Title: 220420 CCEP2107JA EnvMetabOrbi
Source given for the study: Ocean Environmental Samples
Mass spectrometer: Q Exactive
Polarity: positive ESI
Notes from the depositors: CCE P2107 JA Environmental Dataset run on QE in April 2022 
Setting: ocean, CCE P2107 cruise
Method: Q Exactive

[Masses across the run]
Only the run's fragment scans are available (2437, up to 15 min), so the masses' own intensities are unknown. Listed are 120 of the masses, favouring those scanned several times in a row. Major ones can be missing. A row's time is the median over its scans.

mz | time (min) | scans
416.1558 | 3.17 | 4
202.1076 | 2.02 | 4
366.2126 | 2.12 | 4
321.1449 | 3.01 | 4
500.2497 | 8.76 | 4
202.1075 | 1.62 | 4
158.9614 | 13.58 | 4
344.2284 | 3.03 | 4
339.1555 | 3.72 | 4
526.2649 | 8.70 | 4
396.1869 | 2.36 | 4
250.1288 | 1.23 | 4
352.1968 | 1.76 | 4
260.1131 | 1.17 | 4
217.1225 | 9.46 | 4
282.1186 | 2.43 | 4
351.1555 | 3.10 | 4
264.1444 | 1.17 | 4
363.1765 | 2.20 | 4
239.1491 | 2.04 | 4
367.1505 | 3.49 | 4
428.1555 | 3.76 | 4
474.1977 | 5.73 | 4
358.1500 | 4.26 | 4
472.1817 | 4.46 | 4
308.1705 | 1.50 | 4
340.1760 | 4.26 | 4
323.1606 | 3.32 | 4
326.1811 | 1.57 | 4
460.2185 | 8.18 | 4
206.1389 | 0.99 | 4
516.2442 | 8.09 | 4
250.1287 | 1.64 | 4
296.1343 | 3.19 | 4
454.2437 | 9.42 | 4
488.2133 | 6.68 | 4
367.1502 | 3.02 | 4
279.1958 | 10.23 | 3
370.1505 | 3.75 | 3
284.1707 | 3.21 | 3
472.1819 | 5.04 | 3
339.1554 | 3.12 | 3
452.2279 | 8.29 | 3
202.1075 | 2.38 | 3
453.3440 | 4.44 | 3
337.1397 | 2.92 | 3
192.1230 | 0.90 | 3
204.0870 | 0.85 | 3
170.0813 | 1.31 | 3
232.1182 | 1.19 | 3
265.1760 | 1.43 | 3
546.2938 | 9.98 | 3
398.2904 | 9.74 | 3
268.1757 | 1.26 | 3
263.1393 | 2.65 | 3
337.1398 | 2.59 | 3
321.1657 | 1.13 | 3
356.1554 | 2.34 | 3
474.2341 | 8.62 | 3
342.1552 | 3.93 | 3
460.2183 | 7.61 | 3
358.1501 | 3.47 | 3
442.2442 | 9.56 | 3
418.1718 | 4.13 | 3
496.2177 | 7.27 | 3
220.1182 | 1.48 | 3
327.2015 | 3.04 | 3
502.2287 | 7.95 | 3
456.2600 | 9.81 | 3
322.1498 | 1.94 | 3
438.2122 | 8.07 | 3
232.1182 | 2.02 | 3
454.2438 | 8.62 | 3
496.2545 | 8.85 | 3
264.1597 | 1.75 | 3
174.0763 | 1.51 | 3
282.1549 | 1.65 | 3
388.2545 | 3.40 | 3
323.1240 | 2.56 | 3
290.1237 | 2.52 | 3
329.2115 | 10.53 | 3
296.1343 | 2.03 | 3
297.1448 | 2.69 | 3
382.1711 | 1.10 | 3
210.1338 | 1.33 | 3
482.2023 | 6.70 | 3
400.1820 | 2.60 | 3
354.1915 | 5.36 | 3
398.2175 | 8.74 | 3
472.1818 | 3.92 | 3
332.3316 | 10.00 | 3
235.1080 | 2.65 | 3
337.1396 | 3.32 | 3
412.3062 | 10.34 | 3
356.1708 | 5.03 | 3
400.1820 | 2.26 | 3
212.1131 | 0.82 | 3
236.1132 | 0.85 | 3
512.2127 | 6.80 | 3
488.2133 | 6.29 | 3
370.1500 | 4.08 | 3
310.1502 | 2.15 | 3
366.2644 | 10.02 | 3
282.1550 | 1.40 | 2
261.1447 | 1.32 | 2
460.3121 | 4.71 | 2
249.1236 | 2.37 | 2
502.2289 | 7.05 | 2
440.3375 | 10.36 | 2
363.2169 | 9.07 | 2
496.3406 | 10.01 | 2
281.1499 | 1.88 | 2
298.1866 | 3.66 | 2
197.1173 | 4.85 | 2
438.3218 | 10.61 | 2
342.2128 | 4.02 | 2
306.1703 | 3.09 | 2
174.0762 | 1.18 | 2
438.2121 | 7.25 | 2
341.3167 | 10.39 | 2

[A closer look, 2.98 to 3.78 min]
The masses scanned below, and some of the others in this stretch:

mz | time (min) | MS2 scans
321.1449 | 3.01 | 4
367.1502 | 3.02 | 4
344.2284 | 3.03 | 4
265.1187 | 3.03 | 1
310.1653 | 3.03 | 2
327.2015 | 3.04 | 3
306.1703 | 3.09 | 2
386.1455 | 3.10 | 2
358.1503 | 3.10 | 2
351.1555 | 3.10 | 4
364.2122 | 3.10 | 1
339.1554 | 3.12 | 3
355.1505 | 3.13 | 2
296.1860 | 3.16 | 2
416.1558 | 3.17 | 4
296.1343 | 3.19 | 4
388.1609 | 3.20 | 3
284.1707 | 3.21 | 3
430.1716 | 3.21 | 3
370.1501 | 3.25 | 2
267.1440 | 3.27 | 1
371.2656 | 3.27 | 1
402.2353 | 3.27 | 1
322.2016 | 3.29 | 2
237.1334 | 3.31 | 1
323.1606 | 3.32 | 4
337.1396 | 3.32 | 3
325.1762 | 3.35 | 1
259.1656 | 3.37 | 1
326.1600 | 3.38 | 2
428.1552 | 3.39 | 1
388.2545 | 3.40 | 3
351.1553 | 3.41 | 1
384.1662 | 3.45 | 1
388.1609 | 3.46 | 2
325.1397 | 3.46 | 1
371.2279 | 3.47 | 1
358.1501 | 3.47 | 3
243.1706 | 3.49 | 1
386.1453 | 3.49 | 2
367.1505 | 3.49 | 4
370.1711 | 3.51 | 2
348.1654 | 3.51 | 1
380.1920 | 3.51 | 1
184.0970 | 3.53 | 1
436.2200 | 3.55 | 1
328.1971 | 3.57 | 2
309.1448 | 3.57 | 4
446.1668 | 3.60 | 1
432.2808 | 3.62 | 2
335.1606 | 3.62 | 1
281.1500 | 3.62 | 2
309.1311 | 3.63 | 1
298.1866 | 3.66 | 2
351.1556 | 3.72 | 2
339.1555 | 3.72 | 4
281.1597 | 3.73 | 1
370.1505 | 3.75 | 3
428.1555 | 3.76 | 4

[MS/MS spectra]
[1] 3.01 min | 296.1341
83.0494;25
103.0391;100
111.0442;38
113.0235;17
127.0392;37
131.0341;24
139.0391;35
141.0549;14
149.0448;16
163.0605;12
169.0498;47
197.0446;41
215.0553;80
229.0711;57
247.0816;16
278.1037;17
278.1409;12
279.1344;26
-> C11H22NO8+; most likely C11H18O8 as [M+NH4]+. No structure assigned. Confidence 0.86.
Fragment ions:
- 83.0494 = C5H7O+
- 103.0391 = C4H7O3+
- 111.0442 = C6H7O2+
- 113.0235 = C5H5O3+
- 127.0392 = C6H7O3+
- 131.0341 = C5H7O4+
- 139.0391 = C7H7O3+
- 141.0549 = C7H9O3+
- 149.0448 = C5H9O5+
- 163.0605 = C6H11O5+
- 169.0498 = C8H9O4+
- 197.0446 = C9H9O5+
- 215.0553 = C9H11O6+
- 229.0711 = C10H13O6+
- 247.0816 = C10H15O7+

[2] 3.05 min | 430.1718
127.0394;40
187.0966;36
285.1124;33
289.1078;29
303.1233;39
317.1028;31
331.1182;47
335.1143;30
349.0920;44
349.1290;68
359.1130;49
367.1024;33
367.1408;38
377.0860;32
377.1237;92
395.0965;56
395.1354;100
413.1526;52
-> C19H28NO10+; most likely C19H24O10 as [M+NH4]+. No structure assigned. Confidence 0.93.
Fragment ions:
- 127.0394 = C6H7O3+
- 187.0966 = C9H15O4+
- 285.1124 = C17H17O4+
- 289.1078 = C16H17O5+
- 303.1233 = C17H19O5+
- 317.1028 = C17H17O6+
- 331.1182 = C18H19O6+
- 349.0920 = C17H17O8+
- 349.1290 = C18H21O7+
- 359.1130 = C19H19O7+
- 367.1024 = C17H19O9+
- 377.1237 = C19H21O8+ (loss of 2 H2O + NH3)

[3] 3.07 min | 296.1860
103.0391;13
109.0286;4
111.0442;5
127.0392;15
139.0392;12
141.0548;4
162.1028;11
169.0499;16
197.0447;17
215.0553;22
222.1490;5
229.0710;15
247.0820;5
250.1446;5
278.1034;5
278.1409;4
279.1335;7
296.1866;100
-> Tentative composition C16H26NO4+. This spectrum alone may not be enough to confirm it. Confidence 0.65.
Fragment ions:
- 103.0391 = C4H7O3+
- 109.0286 = C6H5O2+
- 111.0442 = C6H7O2+
- 127.0392 = C6H7O3+
- 139.0392 = C7H7O3+
- 141.0548 = C7H9O3+
- 169.0499 = C8H9O4+
- 222.1490 = C13H20NO2+ (loss of C3H6O2)
- 250.1446 = C14H20NO3+ (loss of C2H6O)
- 296.1866 = C16H26NO4+ precursor

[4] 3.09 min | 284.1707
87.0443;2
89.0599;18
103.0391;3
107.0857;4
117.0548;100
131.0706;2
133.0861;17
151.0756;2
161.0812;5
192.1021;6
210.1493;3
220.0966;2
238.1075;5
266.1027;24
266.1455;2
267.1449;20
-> Tentatively COC(=O)COCCOCCOCCOCCO (C11H22O7, [M+NH4]+). Confidence 0.68.
Structure candidates for C11H22O7 [M+NH4]+, most likely first:
- COC(=O)COCCOCCOCCOCCO (68%)
- other (32%)
Fragment ions:
- 89.0599 = C4H9O2+
- 117.0548 = C5H9O3+
- 133.0861 = C6H13O3+
- 267.1449 = C11H23O7+ (loss of NH3)

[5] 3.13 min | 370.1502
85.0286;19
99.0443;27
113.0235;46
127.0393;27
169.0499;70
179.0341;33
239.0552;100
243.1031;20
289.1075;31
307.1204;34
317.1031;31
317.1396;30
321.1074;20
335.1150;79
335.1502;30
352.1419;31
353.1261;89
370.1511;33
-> Ion formula C17H24NO8+; adduct and structure open. This scan alone may not settle the call. Confidence 0.98.
Fragment ions:
- 85.0286 = C4H5O2+
- 99.0443 = C5H7O2+
- 113.0235 = C5H5O3+
- 127.0393 = C6H7O3+
- 169.0499 = C8H9O4+
- 179.0341 = C9H7O4+
- 239.0552 = C11H11O6+
- 289.1075 = C16H17O5+
- 317.1031 = C17H17O6+ (loss of 2 H2O + NH3)
- 370.1511 = C17H24NO8+ precursor

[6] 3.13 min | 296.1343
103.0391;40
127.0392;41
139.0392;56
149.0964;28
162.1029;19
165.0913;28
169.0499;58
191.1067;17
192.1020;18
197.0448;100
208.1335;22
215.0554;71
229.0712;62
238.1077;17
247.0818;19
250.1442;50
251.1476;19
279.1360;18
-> C11H22NO8+; most likely C11H18O8 as [M+NH4]+. No structure assigned. Confidence 0.87.
Fragment ions:
- 103.0391 = C4H7O3+
- 127.0392 = C6H7O3+
- 139.0392 = C7H7O3+
- 149.0964 = C10H13O+
- 165.0913 = C10H13O2+
- 169.0499 = C8H9O4+
- 197.0448 = C9H9O5+
- 215.0554 = C9H11O6+
- 229.0712 = C10H13O6+
- 247.0818 = C10H15O7+

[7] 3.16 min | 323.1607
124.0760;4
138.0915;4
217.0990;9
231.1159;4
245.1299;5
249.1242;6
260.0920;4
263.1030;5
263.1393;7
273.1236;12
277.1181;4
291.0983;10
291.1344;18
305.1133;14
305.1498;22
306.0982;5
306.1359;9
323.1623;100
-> Tentative composition C16H23N2O5+. Confidence 0.81.
Fragment ions:
- 124.0760 = C7H10NO+
- 138.0915 = C8H12NO+
- 249.1242 = C13H17N2O3+ (loss of C3H6O2)
- 260.0920 = C14H14NO4+
- 263.1030 = C13H15N2O4+ (loss of C3H8O)
- 263.1393 = C14H19N2O3+ (loss of C2H4O2)
- 273.1236 = C15H17N2O3+
- 277.1181 = C14H17N2O4+ (loss of C2H6O)
- 291.1344 = C15H19N2O4+ (loss of CH4O)
- 305.1498 = C16H21N2O4+ (loss of H2O)
- 323.1623 = C16H23N2O5+ precursor

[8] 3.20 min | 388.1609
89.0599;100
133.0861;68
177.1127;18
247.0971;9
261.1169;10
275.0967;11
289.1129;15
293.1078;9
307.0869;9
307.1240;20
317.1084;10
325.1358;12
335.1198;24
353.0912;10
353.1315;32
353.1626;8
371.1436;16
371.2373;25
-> C17H26NO9+; most likely C17H22O9 as [M+NH4]+. No structure assigned. This scan alone may not settle the call. Confidence 0.81.
Fragment ions:
- 89.0599 = C4H9O2+
- 133.0861 = C6H13O3+
- 177.1127 = C8H17O4+
- 247.0971 = C14H15O4+

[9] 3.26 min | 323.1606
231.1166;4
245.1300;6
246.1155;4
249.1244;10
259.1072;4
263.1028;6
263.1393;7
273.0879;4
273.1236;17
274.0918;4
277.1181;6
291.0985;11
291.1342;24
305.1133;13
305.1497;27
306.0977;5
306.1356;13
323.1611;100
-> Tentative composition C16H23N2O5+. Confidence 0.81.
Fragment ions:
- 249.1244 = C13H17N2O3+ (loss of C3H6O2)
- 259.1072 = C14H15N2O3+
- 263.1028 = C13H15N2O4+ (loss of C3H8O)
- 263.1393 = C14H19N2O3+ (loss of C2H4O2)
- 273.1236 = C15H17N2O3+
- 277.1181 = C14H17N2O4+ (loss of C2H6O)
- 291.1342 = C15H19N2O4+ (loss of CH4O)
- 305.1497 = C16H21N2O4+ (loss of H2O)
- 323.1611 = C16H23N2O5+ precursor

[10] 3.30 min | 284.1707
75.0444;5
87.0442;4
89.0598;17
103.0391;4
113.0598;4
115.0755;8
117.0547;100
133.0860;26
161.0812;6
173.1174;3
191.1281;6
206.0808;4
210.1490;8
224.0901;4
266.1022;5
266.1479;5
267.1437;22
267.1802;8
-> Tentatively COC(=O)COCCOCCOCCOCCO (C11H22O7, [M+NH4]+). Confidence 0.66.
Structure candidates for C11H22O7 [M+NH4]+, most likely first:
- COC(=O)COCCOCCOCCOCCO (66%)
- other (34%)
Fragment ions:
- 75.0444 = C3H7O2+
- 89.0598 = C4H9O2+
- 115.0755 = C6H11O2+
- 117.0547 = C5H9O3+
- 133.0860 = C6H13O3+
- 191.1281 = C9H19O4+ (loss of C2H7NO3)
- 267.1437 = C11H23O7+ (loss of NH3)

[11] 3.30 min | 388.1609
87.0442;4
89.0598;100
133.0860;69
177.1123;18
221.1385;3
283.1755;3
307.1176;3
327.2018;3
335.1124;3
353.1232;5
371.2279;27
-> C17H26NO9+; most likely C17H22O9 as [M+NH4]+. No structure assigned. Confidence 0.87.
Fragment ions:
- 87.0442 = C4H7O2+
- 89.0598 = C4H9O2+
- 133.0860 = C6H13O3+
- 177.1123 = C8H17O4+
- 353.1232 = C17H21O8+ (loss of H2O + NH3)

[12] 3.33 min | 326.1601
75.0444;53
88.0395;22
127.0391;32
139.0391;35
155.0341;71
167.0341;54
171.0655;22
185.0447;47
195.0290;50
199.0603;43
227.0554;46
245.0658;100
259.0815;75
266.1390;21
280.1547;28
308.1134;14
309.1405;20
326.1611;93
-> Tentative composition C16H24NO6+. Confidence 0.88.
Fragment ions:
- 75.0444 = C3H7O2+
- 88.0395 = C3H6NO2+
- 127.0391 = C6H7O3+
- 139.0391 = C7H7O3+
- 155.0341 = C7H7O4+
- 167.0341 = C8H7O4+
- 171.0655 = C8H11O4+
- 185.0447 = C8H9O5+
- 195.0290 = C9H7O5+
- 199.0603 = C9H11O5+
- 227.0554 = C10H11O6+ (loss of C6H13N)
- 266.1390 = C14H20NO4+ (loss of C2H4O2)
- 280.1547 = C15H22NO4+ (loss of CH2O2)
- 326.1611 = C16H24NO6+ precursor

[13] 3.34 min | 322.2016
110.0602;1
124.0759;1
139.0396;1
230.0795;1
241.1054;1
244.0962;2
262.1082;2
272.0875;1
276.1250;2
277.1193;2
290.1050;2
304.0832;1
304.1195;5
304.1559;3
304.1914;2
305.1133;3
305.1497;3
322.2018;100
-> Tentative composition C18H28NO4+.

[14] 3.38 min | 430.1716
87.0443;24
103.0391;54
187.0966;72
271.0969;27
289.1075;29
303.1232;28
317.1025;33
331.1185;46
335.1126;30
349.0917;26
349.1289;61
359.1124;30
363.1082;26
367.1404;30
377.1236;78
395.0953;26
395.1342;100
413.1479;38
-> C19H28NO10+; most likely C19H24O10 as [M+NH4]+. No structure assigned. Confidence 0.89.
Fragment ions:
- 87.0443 = C4H7O2+
- 103.0391 = C4H7O3+
- 187.0966 = C9H15O4+
- 271.0969 = C16H15O4+
- 289.1075 = C16H17O5+
- 303.1232 = C17H19O5+
- 317.1025 = C17H17O6+
- 331.1185 = C18H19O6+
- 335.1126 = C17H19O7+
- 349.0917 = C17H17O8+
- 349.1289 = C18H21O7+
- 359.1124 = C19H19O7+
- 363.1082 = C18H19O8+
- 377.1236 = C19H21O8+ (loss of 2 H2O + NH3)
- 395.1342 = C19H23O9+ (loss of H2O + NH3)

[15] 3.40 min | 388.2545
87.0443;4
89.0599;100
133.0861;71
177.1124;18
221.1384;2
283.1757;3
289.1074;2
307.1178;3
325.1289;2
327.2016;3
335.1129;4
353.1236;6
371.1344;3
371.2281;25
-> Likely Octaethylene glycol, OCCOCCOCCOCCOCCOCCOCCOCCO (C16H34O9, [M+NH4]+). Confidence 0.89.
Structure candidates for C16H34O9 [M+NH4]+, most likely first:
- Octaethylene glycol, OCCOCCOCCOCCOCCOCCOCCOCCO (89%)
- other (11%)
Fragment ions:
- 87.0443 = C4H7O2+
- 89.0599 = C4H9O2+ from *CCOCCO
- 133.0861 = C6H13O3+ from *CCOCCOCCO
- 177.1124 = C8H17O4+ from *CCOCCOCCOCCO
- 371.2281 = C16H35O9+ (loss of NH3)

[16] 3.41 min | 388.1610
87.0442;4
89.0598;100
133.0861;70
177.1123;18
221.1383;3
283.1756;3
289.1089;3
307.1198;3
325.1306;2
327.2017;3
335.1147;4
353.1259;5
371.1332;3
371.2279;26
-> C17H26NO9+; most likely C17H22O9 as [M+NH4]+. No structure assigned. Confidence 0.87.
Fragment ions:
- 87.0442 = C4H7O2+
- 89.0598 = C4H9O2+
- 133.0861 = C6H13O3+
- 177.1123 = C8H17O4+

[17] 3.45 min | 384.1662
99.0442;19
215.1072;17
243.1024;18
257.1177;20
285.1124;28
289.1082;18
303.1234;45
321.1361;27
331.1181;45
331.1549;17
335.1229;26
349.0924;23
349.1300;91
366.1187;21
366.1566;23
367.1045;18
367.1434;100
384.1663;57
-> C18H26NO8+; most likely C18H22O8 as [M+NH4]+. No structure assigned.

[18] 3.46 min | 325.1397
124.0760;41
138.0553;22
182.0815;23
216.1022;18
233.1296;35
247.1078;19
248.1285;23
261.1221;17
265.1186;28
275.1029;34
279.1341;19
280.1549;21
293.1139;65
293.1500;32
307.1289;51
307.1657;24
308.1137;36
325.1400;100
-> Ion formula C15H21N2O6+; adduct and structure open. This scan alone may not settle the call. Confidence 0.95.
Fragment ions:
- 124.0760 = C7H10NO+
- 138.0553 = C7H8NO2+
- 182.0815 = C9H12NO3+
- 216.1022 = C13H14NO2+
- 233.1296 = C13H17N2O2+ (loss of C2H4O4)
- 247.1078 = C13H15N2O3+ (loss of C2H6O3)
- 248.1285 = C14H18NO3+ (loss of CH3NO3)
- 265.1186 = C13H17N2O4+ (loss of C2H4O2)
- 275.1029 = C14H15N2O4+
- 279.1341 = C14H19N2O4+ (loss of CH2O2)
- 293.1139 = C14H17N2O5+ (loss of CH4O)
- 307.1289 = C15H19N2O5+ (loss of H2O)
- 308.1137 = C15H18NO6+ (loss of NH3)
- 325.1400 = C15H21N2O6+ precursor

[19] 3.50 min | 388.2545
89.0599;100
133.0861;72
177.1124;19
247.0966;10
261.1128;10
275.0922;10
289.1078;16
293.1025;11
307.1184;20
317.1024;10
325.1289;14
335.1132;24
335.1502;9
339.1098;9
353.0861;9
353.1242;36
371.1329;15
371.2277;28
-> Tentatively Octaethylene glycol, OCCOCCOCCOCCOCCOCCOCCOCCO (C16H34O9, [M+NH4]+). Confidence 0.59.
Structure candidates for C16H34O9 [M+NH4]+, most likely first:
- Octaethylene glycol, OCCOCCOCCOCCOCCOCCOCCOCCO (59%)
- other (41%)
Fragment ions:
- 89.0599 = C4H9O2+
- 133.0861 = C6H13O3+
- 177.1124 = C8H17O4+
- 371.2277 = C16H35O9+ (loss of NH3)

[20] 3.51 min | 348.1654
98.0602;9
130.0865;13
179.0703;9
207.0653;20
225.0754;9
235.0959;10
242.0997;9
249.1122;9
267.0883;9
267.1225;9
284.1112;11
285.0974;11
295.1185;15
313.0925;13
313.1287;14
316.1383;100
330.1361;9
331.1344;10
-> Tentative composition C15H26NO8+.

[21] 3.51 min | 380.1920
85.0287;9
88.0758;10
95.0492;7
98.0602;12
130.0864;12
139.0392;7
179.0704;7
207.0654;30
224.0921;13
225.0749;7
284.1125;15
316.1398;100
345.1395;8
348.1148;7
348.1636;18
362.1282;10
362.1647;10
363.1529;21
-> C16H30NO9+; most likely C16H29NO9 as [M+H]+. No structure assigned. Confidence 0.85.
Fragment ions:
- 85.0287 = C4H5O2+
- 88.0758 = C4H10NO+
- 95.0492 = C6H7O+
- 98.0602 = C5H8NO+
- 130.0864 = C6H12NO2+
- 139.0392 = C7H7O3+
- 179.0704 = C10H11O3+
- 207.0654 = C11H11O4+
- 284.1125 = C13H18NO6+
- 316.1398 = C14H22NO7+

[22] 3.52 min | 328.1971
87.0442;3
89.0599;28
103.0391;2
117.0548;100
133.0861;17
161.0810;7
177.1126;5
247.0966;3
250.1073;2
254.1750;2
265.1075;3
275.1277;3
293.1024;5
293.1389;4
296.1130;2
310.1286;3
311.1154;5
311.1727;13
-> Tentatively COC(=O)COCCOCCOCCOCCOCCO or a related isomer (C13H26O8, [M+NH4]+). Confidence 0.52.
Structure candidates for C13H26O8 [M+NH4]+, most likely first:
- COC(=O)COCCOCCOCCOCCOCCO (24%)
- other (76%)
Fragment ions:
- 89.0599 = C4H9O2+
- 117.0548 = C5H9O3+
- 133.0861 = C6H13O3+
- 161.0810 = C7H13O4+
- 177.1126 = C8H17O4+

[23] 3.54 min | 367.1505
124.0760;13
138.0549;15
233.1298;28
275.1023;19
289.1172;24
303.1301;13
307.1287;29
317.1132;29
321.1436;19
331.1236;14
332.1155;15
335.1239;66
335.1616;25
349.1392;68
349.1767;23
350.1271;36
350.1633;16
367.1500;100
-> Ion formula C17H23N2O7+; adduct and structure open. This scan alone may not settle the call. Confidence 0.95.
Fragment ions:
- 124.0760 = C7H10NO+
- 138.0549 = C7H8NO2+
- 275.1023 = C14H15N2O4+ (loss of C3H8O3)
- 307.1287 = C15H19N2O5+ (loss of C2H4O2)
- 317.1132 = C16H17N2O5+
- 335.1239 = C16H19N2O6+ (loss of CH4O)
- 349.1392 = C17H21N2O6+ (loss of H2O)
- 367.1500 = C17H23N2O7+ precursor

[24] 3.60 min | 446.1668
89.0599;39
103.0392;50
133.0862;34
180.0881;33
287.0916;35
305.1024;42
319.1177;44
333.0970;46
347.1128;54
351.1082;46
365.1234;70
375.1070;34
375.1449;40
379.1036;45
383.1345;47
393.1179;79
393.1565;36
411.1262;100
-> Tentative composition C19H28NO11+. Confidence 0.69.
Fragment ions:
- 89.0599 = C4H9O2+
- 103.0392 = C4H7O3+
- 133.0862 = C6H13O3+
- 287.0916 = C16H15O5+
- 305.1024 = C16H17O6+
- 319.1177 = C17H19O6+
- 333.0970 = C17H17O7+
- 347.1128 = C18H19O7+
- 351.1082 = C17H19O8+
- 365.1234 = C18H21O8+
- 375.1070 = C19H19O8+
- 379.1036 = C18H19O9+
- 383.1345 = C18H23O9+ (loss of CH5NO2)
- 393.1179 = C19H21O9+ (loss of 2 H2O + NH3)

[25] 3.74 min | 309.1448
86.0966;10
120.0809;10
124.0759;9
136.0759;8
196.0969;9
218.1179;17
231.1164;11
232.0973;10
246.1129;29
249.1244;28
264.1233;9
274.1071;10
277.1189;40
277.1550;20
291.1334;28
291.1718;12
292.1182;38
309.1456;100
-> Ion formula C15H21N2O5+; adduct and structure open. Confidence 0.99.
Fragment ions:
- 86.0966 = C5H12N+
- 120.0809 = C8H10N+
- 124.0759 = C7H10NO+
- 136.0759 = C8H10NO+
- 196.0969 = C10H14NO3+
- 218.1179 = C13H16NO2+ (loss of C2H5NO3)
- 232.0973 = C13H14NO3+ (loss of C2H7NO2)
- 246.1129 = C14H16NO3+ (loss of CH5NO2)
- 249.1244 = C13H17N2O3+ (loss of C2H4O2)
- 264.1233 = C14H18NO4+ (loss of CH3NO)
- 274.1071 = C15H16NO4+ (loss of H2O + NH3)
- 277.1189 = C14H17N2O4+ (loss of CH4O)
- 291.1334 = C15H19N2O4+ (loss of H2O)
- 292.1182 = C15H18NO5+ (loss of NH3)
- 309.1456 = C15H21N2O5+ precursor

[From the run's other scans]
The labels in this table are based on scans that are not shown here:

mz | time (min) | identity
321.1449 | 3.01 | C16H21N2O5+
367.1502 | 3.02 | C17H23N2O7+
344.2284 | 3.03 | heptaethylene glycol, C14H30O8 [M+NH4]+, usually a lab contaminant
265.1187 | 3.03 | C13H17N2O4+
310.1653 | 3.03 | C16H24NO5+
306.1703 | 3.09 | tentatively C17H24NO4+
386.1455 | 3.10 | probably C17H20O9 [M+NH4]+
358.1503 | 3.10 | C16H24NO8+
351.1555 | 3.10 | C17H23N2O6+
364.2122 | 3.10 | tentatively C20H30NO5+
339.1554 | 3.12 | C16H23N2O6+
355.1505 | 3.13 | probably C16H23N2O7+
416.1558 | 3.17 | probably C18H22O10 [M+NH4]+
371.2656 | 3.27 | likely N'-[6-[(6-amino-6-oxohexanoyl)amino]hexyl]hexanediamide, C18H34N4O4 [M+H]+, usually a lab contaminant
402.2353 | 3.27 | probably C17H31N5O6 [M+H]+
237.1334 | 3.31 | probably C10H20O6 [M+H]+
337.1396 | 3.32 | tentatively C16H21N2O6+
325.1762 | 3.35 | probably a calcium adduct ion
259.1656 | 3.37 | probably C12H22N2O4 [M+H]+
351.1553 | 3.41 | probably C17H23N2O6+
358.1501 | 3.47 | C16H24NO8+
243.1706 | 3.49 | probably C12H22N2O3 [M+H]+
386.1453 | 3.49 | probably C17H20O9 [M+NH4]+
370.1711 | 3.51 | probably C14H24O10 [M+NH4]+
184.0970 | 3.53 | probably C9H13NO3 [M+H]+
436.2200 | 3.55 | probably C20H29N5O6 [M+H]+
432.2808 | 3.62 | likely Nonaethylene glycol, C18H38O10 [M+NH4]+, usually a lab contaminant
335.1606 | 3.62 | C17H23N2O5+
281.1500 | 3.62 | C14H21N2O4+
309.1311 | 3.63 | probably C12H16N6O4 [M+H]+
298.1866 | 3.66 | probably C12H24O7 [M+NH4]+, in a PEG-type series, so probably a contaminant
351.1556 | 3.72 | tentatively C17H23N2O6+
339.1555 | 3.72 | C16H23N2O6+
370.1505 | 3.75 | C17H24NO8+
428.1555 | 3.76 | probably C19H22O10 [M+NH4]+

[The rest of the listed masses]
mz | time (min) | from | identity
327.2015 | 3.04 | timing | probably [M+H]+ of the molecule that gives 344.2284 (heptaethylene glycol), usually a lab contaminant
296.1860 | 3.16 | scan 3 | tentatively C16H26NO4+
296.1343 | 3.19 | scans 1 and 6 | probably C11H18O8 [M+NH4]+
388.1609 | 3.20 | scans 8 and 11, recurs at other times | probably C17H22O9 [M+NH4]+ (perhaps background, or a peak's tail)
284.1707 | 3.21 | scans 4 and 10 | tentatively COC(=O)COCCOCCOCCOCCO, C11H22O7 [M+NH4]+, usually a lab contaminant
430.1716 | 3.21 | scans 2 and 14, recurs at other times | probably C19H24O10 [M+NH4]+ (perhaps background, or a peak's tail)
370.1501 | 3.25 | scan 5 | probably C17H24NO8+
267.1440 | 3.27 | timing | probably [M+H]+ of the molecule that gives 284.1707 (tentatively COC(=O)COCCOCCOCCOCCO), usually a lab contaminant
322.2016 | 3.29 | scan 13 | tentatively C18H28NO4+
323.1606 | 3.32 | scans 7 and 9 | tentatively C16H23N2O5+
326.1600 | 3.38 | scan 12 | tentatively C16H24NO6+
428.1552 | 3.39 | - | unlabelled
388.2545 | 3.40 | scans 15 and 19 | likely Octaethylene glycol, C16H34O9 [M+NH4]+, usually a lab contaminant
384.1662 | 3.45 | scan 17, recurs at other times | probably C18H22O8 [M+NH4]+ (perhaps background, or a peak's tail)
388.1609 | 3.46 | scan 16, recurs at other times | probably C17H22O9 [M+NH4]+ (perhaps background, or a peak's tail)
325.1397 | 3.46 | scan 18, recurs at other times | probably C15H21N2O6+ (perhaps background, or a peak's tail)
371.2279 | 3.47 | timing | probably [M+H]+ of the molecule that gives 388.2545 (likely Octaethylene glycol), usually a lab contaminant
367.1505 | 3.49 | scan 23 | probably C17H23N2O7+
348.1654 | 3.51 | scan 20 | tentatively C15H26NO8+
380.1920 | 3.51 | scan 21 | probably C16H29NO9 [M+H]+
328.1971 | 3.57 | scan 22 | tentatively COC(=O)COCCOCCOCCOCCOCCO or an isomer, C13H26O8 [M+NH4]+, usually a lab contaminant
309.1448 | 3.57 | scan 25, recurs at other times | C15H21N2O5+ (perhaps background, or a peak's tail)
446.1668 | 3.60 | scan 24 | tentatively C19H28NO11+
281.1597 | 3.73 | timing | probably [M+H]+ of the molecule that gives 298.1866 (C12H24O7), in a PEG-type series, so probably a contaminant

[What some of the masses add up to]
- At 3.03 min, 2 masses probably come from one molecule, heptaethylene glycol (C14H30O8), usually a lab contaminant: 344.2284 [M+NH4]+ and 327.2015 [M+H]+.
- At 3.21 min, 2 masses probably come from one molecule, tentatively COC(=O)COCCOCCOCCOCCO (C11H22O7), usually a lab contaminant: 284.1707 [M+NH4]+ and 267.1440 [M+H]+.
- At 3.40 min, 2 masses probably come from one molecule, likely Octaethylene glycol (C16H34O9), usually a lab contaminant: 388.2545 [M+NH4]+ and 371.2279 [M+H]+.
- At 3.66 min, 2 masses probably come from one molecule, C12H24O7, in a PEG-type series, so probably a contaminant: 298.1866 [M+NH4]+ and 281.1597 [M+H]+.